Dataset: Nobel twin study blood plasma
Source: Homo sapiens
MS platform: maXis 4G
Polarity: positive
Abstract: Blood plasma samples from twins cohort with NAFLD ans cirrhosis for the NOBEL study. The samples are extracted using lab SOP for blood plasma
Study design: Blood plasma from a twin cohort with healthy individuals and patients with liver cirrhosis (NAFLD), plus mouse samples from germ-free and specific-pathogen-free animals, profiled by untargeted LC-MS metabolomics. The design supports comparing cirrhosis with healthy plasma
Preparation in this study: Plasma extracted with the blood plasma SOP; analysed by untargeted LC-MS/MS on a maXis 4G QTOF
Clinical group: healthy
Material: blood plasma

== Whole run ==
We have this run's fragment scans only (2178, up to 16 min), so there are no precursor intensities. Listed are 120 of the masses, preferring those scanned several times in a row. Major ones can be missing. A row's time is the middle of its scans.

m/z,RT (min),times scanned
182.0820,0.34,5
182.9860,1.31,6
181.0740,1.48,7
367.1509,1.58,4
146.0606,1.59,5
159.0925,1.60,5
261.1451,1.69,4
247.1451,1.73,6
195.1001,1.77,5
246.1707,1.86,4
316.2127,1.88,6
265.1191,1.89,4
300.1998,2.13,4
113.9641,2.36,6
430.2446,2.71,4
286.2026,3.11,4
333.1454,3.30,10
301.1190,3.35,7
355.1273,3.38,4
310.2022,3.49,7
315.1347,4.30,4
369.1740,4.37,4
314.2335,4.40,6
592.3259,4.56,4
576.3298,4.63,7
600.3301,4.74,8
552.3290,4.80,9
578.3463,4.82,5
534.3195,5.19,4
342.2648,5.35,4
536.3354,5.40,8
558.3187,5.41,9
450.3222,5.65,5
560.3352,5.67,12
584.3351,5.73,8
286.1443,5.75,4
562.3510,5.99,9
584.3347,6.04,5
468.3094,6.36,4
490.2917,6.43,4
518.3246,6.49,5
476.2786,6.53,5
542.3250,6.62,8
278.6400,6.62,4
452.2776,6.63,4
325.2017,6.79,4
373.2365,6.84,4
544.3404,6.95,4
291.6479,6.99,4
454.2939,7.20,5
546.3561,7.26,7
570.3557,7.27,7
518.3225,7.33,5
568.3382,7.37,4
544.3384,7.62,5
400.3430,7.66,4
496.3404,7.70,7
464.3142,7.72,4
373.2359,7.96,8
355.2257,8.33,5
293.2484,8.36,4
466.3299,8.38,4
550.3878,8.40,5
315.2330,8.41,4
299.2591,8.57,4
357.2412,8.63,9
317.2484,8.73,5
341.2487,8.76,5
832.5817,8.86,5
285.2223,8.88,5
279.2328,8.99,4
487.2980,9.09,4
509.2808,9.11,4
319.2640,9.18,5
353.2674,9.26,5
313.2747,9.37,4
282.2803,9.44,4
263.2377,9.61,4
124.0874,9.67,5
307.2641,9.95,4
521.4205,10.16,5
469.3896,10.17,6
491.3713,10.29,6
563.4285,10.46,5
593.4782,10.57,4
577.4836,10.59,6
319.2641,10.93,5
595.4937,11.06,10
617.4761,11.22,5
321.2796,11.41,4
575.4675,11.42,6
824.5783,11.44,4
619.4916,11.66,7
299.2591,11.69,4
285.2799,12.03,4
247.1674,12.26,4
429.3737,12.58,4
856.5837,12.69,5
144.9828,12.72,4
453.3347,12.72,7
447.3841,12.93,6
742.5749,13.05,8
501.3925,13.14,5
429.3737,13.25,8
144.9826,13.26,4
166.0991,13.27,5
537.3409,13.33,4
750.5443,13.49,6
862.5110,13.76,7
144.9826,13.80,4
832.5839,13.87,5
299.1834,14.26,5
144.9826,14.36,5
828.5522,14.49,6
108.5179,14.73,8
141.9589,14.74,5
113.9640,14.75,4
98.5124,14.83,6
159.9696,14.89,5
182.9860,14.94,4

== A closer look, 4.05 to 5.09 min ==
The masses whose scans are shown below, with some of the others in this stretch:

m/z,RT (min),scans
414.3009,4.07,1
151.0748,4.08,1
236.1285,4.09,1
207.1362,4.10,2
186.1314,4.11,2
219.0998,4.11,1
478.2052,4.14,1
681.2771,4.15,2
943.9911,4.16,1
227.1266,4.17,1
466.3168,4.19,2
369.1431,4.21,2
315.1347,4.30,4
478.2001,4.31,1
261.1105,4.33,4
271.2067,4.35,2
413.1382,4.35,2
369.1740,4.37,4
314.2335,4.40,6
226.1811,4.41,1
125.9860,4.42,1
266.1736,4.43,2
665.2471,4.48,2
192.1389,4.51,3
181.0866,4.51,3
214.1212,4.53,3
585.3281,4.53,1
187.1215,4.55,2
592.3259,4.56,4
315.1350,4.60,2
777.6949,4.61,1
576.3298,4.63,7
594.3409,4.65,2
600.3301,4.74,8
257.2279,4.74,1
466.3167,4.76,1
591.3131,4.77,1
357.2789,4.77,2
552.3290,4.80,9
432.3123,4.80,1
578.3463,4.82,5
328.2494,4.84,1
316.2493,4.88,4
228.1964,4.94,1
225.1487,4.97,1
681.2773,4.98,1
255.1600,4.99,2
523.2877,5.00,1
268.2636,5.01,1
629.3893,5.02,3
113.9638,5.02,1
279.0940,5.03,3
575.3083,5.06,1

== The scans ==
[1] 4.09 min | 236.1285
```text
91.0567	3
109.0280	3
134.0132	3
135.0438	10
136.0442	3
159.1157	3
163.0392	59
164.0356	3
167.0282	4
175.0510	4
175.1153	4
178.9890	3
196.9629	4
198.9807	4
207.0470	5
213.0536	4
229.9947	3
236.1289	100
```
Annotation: The ion is C13H18NO3+. Class: Benzene and substituted derivatives.
Annotated peaks:
- 236.1289 = precursor
- 164.0356 = C8H6NO3+
- 163.0392 = C9H7O3+
- 135.0438 = C8H7O2+
- 109.0280 = C6H5O2+

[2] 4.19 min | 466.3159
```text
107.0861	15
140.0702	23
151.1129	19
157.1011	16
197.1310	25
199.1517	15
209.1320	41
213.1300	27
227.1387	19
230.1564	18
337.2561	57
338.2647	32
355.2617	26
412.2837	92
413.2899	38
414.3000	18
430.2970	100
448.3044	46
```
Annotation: [M+H]+ of C26H43NO6: glycocholic acid, CC(CCC(=O)NCC(=O)O)C1CCC2C3C(O)CC4CC(O)CCC4(C)C3CC(O)C12C, or an isomer much like it. Class: Steroids and steroid derivatives.
Ranked candidates for C26H43NO6 [M+H]+:
- glycocholic acid, CC(CCC(=O)NCC(=O)O)C1CCC2C3C(O)CC4CC(O)CCC4(C)C3CC(O)C12C (0.27)
- CC(CCC(=O)NCC(=O)O)C1CCC2C3(O)CCC4CC(O)CCC4(C)C3CC(O)C12C (0.10)
- glycohyocholic acid, CC(CCC(=O)NCC(=O)O)C1CCC2C3C(O)C(O)C4CC(O)CCC4(C)C3CCC12C (0.09)
- other (0.54)
Annotated peaks:
- 448.3044 = C26H42NO5+
- 430.2970 = C26H40NO4+
- 355.2617 = C24H35O2+
- 337.2561 = C24H33O+
- 209.1320 = C16H17+
- 157.1011 = C12H13+
- 151.1129 = C10H15O+
- 140.0702 = C7H10NO2+
- 107.0861 = C8H11+

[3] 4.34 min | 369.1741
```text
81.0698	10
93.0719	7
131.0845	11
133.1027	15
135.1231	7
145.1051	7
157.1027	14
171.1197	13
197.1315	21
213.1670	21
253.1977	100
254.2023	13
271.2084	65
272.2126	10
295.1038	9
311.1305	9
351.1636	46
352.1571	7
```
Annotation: Tentative: dehydroepiandrosterone sulfate (C19H28O5S, [M+H]+), CC12CCC3C(CC=C4CC(OS(=O)(=O)O)CCC43C)C1CCC2=O, or a close isomer. Belongs to Lipids and lipid-like molecules > Steroids and steroid derivatives.
Annotated peaks:
- 351.1636 = C19H27O4S+
- 311.1305 = C16H23O4S+
- 271.2084 = C19H27O+
- 253.1977 = C16H29S+
- 213.1670 = C13H25S+
- 197.1315 = C15H17+
- 171.1197 = C10H19S+
- 157.1027 = C12H13+
- 145.1051 = C8H17S+
- 133.1027 = C10H13+

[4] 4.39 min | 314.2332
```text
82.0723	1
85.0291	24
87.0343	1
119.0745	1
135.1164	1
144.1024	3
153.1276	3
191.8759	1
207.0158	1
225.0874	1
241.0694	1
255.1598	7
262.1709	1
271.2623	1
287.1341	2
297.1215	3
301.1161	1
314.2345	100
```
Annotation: CAR 10:1, C17H31NO4, [M+H]+; acylcarnitine by its class-specific fragments.
Annotated peaks:
- 314.2345 = precursor
- 255.1598 = C14H23O4+
- 153.1276 = C10H17O+
- 144.1024 = C7H14NO2+
- 135.1164 = C10H15+
- 85.0291 = C4H5O2+

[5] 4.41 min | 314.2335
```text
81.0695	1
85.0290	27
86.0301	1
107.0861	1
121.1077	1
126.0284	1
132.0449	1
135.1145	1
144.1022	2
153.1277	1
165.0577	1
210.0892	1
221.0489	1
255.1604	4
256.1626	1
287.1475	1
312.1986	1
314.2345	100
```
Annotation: CAR 10:1, C17H31NO4, [M+H]+; acylcarnitine by its class-specific fragments.
Annotated peaks:
- 314.2345 = precursor
- 255.1604 = C14H23O4+
- 144.1022 = C7H14NO2+
- 85.0290 = C4H5O2+

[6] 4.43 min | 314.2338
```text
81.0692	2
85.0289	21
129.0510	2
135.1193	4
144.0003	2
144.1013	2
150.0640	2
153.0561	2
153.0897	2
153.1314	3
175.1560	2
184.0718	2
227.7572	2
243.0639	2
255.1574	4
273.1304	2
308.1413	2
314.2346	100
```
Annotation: Lipid: CAR 10:1 (C17H31NO4, [M+H]+).
Annotated peaks:
- 314.2346 = precursor
- 153.0561 = C8H9O3+
- 144.1013 = C7H14NO2+
- 85.0289 = C4H5O2+
- 81.0692 = C6H9+

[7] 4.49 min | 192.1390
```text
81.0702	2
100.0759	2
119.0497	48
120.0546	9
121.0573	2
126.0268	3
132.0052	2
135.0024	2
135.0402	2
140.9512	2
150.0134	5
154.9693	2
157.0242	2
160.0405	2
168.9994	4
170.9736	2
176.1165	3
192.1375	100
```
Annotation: The ion is C12H18NO+. Class: Benzene and substituted derivatives.
Annotated peaks:
- 192.1375 = precursor
- 119.0497 = C8H7O+
- 100.0759 = C5H10NO+
- 81.0702 = C6H9+

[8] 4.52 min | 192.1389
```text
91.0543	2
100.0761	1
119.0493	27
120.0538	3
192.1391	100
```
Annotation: The ion is C12H18NO+. Class: Benzene and substituted derivatives.
Annotated peaks:
- 192.1391 = precursor
- 119.0493 = C8H7O+
- 100.0761 = C5H10NO+
- 91.0543 = C7H7+

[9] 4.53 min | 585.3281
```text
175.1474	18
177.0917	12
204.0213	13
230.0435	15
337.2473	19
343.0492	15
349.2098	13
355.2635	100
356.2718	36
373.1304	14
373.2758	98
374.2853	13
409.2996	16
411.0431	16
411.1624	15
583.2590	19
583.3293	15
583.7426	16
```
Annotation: The ion is C30H49O11+. Class: Steroids and steroid derivatives.
Ranked candidates for C30H48O11 [M+H]+:
- Cholic acid glucuronide, CC(CCC(=O)O)C1CCC2C3C(O)CC4CC(OC5OC(C(=O)O)C(O)C(O)C5O)CCC4(C)C3CC(O)C12C (0.10)
- hyocholate 6-O-(beta-glucuronate), CC(CCC(=O)O)C1CCC2C3C(O)C(OC4OC(C(=O)O)C(O)C(O)C4O)C4CC(O)CCC4(C)C3CCC12C (0.04)
- other (0.86)
Annotated peaks:
- 374.2853 = C24H38O3+•
- 373.2758 = C24H37O3+
- 356.2718 = C24H36O2+•
- 355.2635 = C24H35O2+
- 230.0435 = C9H10O7+•
- 177.0917 = C11H13O2+
- 175.1474 = C13H19+

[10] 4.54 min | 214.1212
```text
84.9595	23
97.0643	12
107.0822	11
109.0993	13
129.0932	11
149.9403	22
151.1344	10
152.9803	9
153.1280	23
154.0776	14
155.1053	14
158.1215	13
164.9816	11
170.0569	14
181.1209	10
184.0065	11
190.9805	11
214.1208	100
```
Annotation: The ion is C12H17NNaO+. This ion alone may not settle the call.

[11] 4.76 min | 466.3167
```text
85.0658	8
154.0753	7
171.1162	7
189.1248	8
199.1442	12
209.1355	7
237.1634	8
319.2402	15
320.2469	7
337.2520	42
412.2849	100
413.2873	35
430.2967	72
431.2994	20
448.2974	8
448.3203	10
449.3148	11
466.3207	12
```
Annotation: [M+H]+ of C26H43NO6: glycocholic acid, CC(CCC(=O)NCC(=O)O)C1CCC2C3C(O)CC4CC(O)CCC4(C)C3CC(O)C12C, or an isomer much like it. Class: Steroids and steroid derivatives.
Ranked candidates for C26H43NO6 [M+H]+:
- glycocholic acid, CC(CCC(=O)NCC(=O)O)C1CCC2C3C(O)CC4CC(O)CCC4(C)C3CC(O)C12C (0.33)
- CC(CCC(=O)NCC(=O)O)C1CCC2C3(O)CCC4CC(O)CCC4(C)C3CC(O)C12C (0.04)
- other (0.63)
Annotated peaks:
- 466.3207 = precursor
- 449.3148 = C26H43NO5+•
- 430.2967 = C26H40NO4+
- 412.2849 = C26H38NO3+
- 337.2520 = C24H33O+
- 237.1634 = C18H21+
- 171.1162 = C13H15+
- 85.0658 = C5H9O+

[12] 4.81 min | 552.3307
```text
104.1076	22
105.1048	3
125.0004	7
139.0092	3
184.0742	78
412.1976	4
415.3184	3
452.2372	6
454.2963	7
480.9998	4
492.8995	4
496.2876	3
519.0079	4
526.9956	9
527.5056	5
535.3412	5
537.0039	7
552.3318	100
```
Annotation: The ion is C26H51NO9P+.
Annotated peaks:
- 552.3318 = precursor
- 454.2963 = C21H45NO7P+
- 184.0742 = C5H15NO4P+
- 125.0004 = C2H6O4P+
- 104.1076 = C5H14NO+

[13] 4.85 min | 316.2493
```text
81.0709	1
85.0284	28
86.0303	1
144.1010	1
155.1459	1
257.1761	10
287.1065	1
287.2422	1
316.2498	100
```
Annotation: Level 3: CAR 10:0 | C17H33NO4 | [M+H]+.
Annotated peaks:
- 316.2498 = precursor
- 257.1761 = C14H25O4+
- 85.0284 = C4H5O2+

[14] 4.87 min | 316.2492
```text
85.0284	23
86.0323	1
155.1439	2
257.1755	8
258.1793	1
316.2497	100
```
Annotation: The ion is C17H34NO4+. Class: Fatty Acyls.
Annotated peaks:
- 316.2497 = precursor
- 257.1755 = C14H25O4+
- 155.1439 = C10H19O+
- 85.0284 = C4H5O2+

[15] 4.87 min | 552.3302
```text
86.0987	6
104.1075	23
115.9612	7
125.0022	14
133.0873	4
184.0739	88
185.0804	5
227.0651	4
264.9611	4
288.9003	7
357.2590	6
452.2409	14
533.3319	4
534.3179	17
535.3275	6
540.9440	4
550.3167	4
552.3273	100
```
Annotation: A weak lead: LPC 18:2;O2, C26H50NO9P, [M+H]+.
Annotated peaks:
- 552.3273 = precursor
- 534.3179 = C26H49NO8P+
- 452.2409 = C20H39NO8P+
- 185.0804 = C9H13O4+
- 184.0739 = C5H15NO4P+
- 133.0873 = C6H13O3+
- 104.1075 = C5H14NO+

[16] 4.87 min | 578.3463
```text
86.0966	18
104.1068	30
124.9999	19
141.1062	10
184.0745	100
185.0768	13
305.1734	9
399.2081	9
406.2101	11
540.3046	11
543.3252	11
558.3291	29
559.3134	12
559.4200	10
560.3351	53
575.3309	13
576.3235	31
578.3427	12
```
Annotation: Ion C28H53NO9P+, likely [M+H]+ of C28H52NO9P; structure open. Class: Glycerophospholipids.
Annotated peaks:
- 578.3427 = precursor
- 560.3351 = C28H51NO8P+
- 305.1734 = C18H25O4+
- 184.0745 = C5H15NO4P+
- 124.9999 = C2H6O4P+
- 104.1068 = C5H14NO+
- 86.0966 = C5H12N+

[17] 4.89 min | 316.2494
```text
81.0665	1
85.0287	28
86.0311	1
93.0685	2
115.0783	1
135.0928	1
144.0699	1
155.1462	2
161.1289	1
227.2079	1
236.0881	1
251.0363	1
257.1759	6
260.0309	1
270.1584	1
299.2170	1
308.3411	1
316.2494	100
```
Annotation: The ion is C17H34NO4+. Class: Fatty Acyls. A better scan would help confirm this.
Annotated peaks:
- 316.2494 = precursor
- 257.1759 = C14H25O4+
- 85.0287 = C4H5O2+

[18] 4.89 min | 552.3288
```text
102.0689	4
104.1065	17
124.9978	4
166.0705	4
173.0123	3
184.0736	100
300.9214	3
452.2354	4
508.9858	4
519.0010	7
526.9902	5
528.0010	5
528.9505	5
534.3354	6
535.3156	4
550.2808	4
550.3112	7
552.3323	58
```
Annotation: Tentative composition C26H51NO9P+.
Annotated peaks:
- 552.3323 = precursor
- 184.0736 = C5H15NO4P+
- 104.1065 = C5H14NO+

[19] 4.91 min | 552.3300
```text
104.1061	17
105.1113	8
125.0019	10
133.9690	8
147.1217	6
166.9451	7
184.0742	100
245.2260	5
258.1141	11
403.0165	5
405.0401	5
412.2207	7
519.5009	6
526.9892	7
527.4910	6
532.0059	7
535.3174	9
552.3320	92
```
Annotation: The ion is C26H51NO9P+.
Annotated peaks:
- 552.3320 = precursor
- 258.1141 = C15H16NO3+
- 245.2260 = C18H29+
- 184.0742 = C5H15NO4P+
- 104.1061 = C5H14NO+

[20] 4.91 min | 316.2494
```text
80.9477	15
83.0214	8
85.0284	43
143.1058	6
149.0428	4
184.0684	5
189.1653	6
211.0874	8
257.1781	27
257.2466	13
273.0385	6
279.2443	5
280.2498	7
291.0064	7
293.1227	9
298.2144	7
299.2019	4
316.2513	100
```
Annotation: The ion is C17H34NO4+.

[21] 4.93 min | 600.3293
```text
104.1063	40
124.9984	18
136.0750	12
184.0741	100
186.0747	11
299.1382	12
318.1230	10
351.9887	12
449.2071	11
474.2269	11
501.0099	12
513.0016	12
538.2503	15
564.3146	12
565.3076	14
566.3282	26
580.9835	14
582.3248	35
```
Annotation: Appears at about the same time as scan 16, and together they fit one molecule, C28H52NO9P, as [M+H]+ there and [M+Na]+ here. From this scan alone: Tentative composition C30H51NO9P+. Class: Glycerophospholipids.
Annotated peaks:
- 582.3248 = C30H49NO8P+
- 474.2269 = C22H37NO8P+
- 318.1230 = C14H23O6P+•
- 299.1382 = C14H21NO6+•
- 184.0741 = C5H15NO4P+
- 136.0750 = C8H10NO+
- 104.1063 = C5H14NO+

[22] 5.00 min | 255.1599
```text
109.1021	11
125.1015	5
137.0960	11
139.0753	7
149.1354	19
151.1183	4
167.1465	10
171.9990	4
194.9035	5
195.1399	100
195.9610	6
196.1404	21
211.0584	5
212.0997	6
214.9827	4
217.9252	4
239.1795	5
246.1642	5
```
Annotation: Ion C14H23O4+, likely [M+H]+ of C14H22O4; structure open. A better scan would help confirm this.
Annotated peaks:
- 195.1399 = C12H19O2+
- 139.0753 = C8H11O2+
- 137.0960 = C9H13O+
- 109.1021 = C8H13+

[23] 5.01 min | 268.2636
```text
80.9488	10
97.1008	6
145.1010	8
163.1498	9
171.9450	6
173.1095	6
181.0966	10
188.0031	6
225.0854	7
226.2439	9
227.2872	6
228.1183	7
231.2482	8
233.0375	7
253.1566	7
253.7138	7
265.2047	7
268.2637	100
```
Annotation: By mass alone: 97.1008 C7H13+. No confident formula. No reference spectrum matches.

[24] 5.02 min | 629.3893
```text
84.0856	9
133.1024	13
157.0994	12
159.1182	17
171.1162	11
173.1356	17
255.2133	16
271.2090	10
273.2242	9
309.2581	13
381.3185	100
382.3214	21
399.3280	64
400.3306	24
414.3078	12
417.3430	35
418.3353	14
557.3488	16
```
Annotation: Tentative composition C33H57O11+.

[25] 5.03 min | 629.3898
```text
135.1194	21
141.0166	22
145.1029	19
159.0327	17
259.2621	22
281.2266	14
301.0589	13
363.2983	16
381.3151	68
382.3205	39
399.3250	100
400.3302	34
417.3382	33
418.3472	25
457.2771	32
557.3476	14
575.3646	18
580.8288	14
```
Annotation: Tentative composition C33H57O11+.

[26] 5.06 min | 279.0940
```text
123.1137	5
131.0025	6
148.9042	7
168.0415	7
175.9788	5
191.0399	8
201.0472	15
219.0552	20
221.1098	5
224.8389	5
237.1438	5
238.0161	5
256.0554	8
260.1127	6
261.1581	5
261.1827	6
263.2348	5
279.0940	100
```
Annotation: The ion is C18H16OP+. A better scan would help confirm this.

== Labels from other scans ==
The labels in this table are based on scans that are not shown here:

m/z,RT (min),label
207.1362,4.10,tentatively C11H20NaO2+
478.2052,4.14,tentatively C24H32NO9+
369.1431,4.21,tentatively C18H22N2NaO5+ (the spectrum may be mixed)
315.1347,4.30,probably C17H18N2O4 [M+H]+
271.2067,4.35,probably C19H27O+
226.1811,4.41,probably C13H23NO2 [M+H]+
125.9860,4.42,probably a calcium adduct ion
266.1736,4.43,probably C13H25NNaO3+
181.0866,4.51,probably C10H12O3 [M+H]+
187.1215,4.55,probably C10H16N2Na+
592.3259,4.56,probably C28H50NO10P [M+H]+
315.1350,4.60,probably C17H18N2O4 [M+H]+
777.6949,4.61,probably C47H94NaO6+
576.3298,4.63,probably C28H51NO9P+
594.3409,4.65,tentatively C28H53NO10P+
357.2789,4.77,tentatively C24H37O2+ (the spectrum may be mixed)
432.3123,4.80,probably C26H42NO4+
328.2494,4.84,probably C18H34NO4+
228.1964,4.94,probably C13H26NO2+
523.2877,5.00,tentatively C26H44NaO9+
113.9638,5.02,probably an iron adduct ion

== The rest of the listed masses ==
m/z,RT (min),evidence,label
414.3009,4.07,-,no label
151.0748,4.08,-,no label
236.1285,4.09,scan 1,C13H18NO3+
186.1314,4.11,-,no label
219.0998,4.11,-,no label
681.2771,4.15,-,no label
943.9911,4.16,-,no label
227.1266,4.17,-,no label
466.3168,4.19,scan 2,"glycocholic acid or an isomer, C26H43NO6 [M+H]+"
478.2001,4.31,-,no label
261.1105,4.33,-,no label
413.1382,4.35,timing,probably [M+2Na-H]+ of the molecule that gives 369.1740 (tentatively dehydroepiandrosterone sulfate or an isomer)
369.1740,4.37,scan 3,"tentatively dehydroepiandrosterone sulfate or an isomer, C19H28O5S [M+H]+"
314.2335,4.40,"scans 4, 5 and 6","CAR 10:1, C17H31NO4 [M+H]+"
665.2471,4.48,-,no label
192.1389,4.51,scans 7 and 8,C12H18NO+
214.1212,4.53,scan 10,probably C12H17NNaO+
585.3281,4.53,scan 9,C30H49O11+
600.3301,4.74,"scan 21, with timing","tentatively C30H51NO9P+, though it may just be [M+Na]+ of the molecule that gives 578.3463 (C28H52NO9P)"
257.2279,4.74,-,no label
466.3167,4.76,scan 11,"glycocholic acid or an isomer, C26H43NO6 [M+H]+"
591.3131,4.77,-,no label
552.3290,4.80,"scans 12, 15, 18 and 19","tentatively LPC 18:2;O2, C26H50NO9P [M+H]+"
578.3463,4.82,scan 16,probably C28H52NO9P [M+H]+
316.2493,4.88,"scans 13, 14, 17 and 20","CAR 10:0, C17H33NO4 [M+H]+"
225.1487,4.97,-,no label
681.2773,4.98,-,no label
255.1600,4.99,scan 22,probably C14H22O4 [M+H]+
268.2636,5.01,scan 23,no label
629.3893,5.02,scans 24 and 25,tentatively C33H57O11+
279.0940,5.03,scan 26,probably C18H16OP+
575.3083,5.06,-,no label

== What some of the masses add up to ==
- At 4.37 min, 2 masses probably come from one molecule, tentatively dehydroepiandrosterone sulfate or an isomer (C19H28O5S): 369.1740 [M+H]+ and 413.1382 [M+2Na-H]+.